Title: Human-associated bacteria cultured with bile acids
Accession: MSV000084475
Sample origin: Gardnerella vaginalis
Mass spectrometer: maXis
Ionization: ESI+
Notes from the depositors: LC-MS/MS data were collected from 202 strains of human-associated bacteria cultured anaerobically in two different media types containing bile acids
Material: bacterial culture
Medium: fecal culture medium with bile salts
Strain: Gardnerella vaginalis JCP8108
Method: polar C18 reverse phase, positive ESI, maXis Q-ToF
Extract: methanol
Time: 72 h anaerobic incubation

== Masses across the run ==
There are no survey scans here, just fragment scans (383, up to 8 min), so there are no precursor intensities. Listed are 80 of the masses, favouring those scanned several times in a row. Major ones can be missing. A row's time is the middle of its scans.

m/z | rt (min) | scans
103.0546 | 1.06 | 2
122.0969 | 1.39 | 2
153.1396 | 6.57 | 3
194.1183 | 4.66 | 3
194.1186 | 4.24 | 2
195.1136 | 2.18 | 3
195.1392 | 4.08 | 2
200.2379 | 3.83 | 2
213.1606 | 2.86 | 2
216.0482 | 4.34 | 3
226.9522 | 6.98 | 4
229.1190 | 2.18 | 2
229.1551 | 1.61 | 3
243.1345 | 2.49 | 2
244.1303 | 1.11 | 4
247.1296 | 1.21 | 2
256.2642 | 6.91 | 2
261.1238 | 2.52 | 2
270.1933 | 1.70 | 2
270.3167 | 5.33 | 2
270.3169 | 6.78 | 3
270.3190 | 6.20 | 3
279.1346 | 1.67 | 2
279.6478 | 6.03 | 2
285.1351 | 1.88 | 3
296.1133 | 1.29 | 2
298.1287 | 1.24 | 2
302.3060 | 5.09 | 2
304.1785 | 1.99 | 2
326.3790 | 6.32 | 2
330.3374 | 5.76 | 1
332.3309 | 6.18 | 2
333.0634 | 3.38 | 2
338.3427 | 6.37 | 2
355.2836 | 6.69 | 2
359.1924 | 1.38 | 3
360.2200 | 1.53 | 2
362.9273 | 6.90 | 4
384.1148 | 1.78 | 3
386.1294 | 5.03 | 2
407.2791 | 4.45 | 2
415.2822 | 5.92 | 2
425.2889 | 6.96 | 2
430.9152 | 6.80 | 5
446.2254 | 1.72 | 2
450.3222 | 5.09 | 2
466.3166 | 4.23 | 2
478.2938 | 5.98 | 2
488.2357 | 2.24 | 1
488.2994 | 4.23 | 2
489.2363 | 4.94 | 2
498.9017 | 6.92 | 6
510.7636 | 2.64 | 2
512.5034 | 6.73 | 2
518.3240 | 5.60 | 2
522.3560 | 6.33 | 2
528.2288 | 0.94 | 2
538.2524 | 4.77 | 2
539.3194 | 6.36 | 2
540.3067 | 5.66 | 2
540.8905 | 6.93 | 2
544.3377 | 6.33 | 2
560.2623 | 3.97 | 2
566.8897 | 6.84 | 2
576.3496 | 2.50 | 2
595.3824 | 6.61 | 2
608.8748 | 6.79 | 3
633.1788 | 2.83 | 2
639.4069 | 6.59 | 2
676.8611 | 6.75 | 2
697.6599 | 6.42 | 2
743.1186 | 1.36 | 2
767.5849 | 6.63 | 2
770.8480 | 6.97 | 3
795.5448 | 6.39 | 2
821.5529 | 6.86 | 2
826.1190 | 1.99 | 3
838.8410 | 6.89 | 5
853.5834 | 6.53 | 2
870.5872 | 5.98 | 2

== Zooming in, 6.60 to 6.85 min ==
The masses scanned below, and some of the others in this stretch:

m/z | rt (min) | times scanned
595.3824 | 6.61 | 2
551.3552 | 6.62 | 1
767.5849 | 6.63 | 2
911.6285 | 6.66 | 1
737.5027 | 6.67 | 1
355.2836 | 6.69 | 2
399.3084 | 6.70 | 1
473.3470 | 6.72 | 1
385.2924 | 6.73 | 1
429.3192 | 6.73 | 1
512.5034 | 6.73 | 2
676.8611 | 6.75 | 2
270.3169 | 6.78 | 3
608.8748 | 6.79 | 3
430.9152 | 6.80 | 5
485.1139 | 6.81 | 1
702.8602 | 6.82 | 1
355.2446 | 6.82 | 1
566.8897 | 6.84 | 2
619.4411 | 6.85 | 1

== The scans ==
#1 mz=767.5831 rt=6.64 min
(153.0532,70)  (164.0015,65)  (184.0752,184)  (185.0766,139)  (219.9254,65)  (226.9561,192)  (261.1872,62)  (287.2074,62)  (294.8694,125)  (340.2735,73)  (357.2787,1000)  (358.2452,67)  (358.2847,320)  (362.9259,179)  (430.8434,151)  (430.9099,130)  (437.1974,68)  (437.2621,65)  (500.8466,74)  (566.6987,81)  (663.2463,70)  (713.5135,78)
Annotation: Best ion formula, uncertain: C48H79O7+.

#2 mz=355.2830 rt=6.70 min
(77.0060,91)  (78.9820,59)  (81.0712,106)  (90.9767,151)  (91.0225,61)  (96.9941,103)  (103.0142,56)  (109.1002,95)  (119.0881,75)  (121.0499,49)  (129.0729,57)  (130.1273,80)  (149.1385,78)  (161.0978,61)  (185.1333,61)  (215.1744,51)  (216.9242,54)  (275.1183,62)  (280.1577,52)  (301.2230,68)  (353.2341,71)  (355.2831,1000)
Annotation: Best ion formula, uncertain: C21H39O4+. This scan alone may not settle the call.

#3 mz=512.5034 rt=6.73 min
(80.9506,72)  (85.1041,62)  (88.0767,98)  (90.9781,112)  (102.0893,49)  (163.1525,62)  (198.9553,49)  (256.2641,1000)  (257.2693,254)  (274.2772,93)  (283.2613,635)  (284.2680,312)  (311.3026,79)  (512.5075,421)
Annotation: Ion formula C32H66NO3+; adduct and structure open. This scan alone may not settle the call.

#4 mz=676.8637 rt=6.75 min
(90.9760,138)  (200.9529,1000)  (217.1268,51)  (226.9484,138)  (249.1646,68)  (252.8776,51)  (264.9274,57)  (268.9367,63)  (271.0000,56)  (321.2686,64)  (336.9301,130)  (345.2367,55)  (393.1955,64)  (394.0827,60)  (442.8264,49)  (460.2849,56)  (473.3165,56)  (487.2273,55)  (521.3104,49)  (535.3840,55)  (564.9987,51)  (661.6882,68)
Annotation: Likely inorganic or metal-containing ion. This scan alone may not settle the call. Confidence 0.78.

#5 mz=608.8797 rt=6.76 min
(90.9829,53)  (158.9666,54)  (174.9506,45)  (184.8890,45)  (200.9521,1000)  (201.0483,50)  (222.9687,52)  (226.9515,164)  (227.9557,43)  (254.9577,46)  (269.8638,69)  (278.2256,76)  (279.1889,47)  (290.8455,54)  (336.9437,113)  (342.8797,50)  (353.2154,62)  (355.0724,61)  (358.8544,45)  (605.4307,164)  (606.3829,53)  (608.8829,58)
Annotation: Likely inorganic or metal-containing ion. This scan alone may not settle the call. Confidence 0.77.

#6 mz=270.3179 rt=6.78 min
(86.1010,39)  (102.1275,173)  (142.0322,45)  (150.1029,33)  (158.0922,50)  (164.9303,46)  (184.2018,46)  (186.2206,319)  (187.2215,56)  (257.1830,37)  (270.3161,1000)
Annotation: Ion formula C18H40N+; adduct and structure open. This scan alone may not settle the call.

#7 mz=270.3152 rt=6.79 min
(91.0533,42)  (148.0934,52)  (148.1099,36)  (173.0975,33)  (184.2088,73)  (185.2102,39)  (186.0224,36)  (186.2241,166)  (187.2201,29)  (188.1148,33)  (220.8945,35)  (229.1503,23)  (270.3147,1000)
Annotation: Best ion formula, uncertain: C18H40N+.

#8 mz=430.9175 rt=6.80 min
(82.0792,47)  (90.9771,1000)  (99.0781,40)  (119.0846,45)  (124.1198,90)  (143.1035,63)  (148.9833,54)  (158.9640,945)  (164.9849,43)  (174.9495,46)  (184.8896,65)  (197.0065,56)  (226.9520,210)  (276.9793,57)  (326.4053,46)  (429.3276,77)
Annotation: Likely salt cluster ion. Confidence 0.80.

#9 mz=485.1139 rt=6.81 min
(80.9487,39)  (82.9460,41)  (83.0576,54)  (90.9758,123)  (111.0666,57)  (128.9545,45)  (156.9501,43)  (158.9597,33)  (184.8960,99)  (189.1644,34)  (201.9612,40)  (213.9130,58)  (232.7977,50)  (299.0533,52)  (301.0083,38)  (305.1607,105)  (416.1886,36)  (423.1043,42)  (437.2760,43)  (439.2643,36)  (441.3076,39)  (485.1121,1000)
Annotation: Ion formula C23H21F3N2NaO3S+; adduct and structure open. Another ion of the same compound would help confirm this.

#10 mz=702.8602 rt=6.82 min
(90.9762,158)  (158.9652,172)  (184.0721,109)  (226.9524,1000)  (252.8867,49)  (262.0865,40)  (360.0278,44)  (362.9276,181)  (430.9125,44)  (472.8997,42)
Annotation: Likely salt cluster ion. Confidence 0.82.

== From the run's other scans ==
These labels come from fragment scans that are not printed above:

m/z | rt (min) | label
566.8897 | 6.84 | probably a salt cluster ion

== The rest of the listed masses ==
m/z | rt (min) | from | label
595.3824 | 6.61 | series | probably an ethoxylated polymer, in a series 44.026 Da apart in neutral mass
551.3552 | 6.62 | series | probably an ethoxylated polymer, in a series 44.026 Da apart in neutral mass
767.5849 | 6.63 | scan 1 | tentatively C48H79O7+
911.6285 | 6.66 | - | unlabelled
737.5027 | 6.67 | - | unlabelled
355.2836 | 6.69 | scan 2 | tentatively C21H39O4+
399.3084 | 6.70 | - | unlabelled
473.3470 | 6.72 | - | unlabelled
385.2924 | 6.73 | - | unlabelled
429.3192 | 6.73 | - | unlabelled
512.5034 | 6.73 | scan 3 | probably C32H66NO3+
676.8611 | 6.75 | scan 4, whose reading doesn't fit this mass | unlabelled
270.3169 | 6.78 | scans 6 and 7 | probably C18H40N+
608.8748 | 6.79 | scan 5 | probably an inorganic or metal-containing ion
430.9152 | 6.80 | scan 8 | probably a salt cluster ion
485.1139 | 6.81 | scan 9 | probably C23H21F3N2NaO3S+
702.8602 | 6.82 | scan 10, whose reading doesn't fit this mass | unlabelled
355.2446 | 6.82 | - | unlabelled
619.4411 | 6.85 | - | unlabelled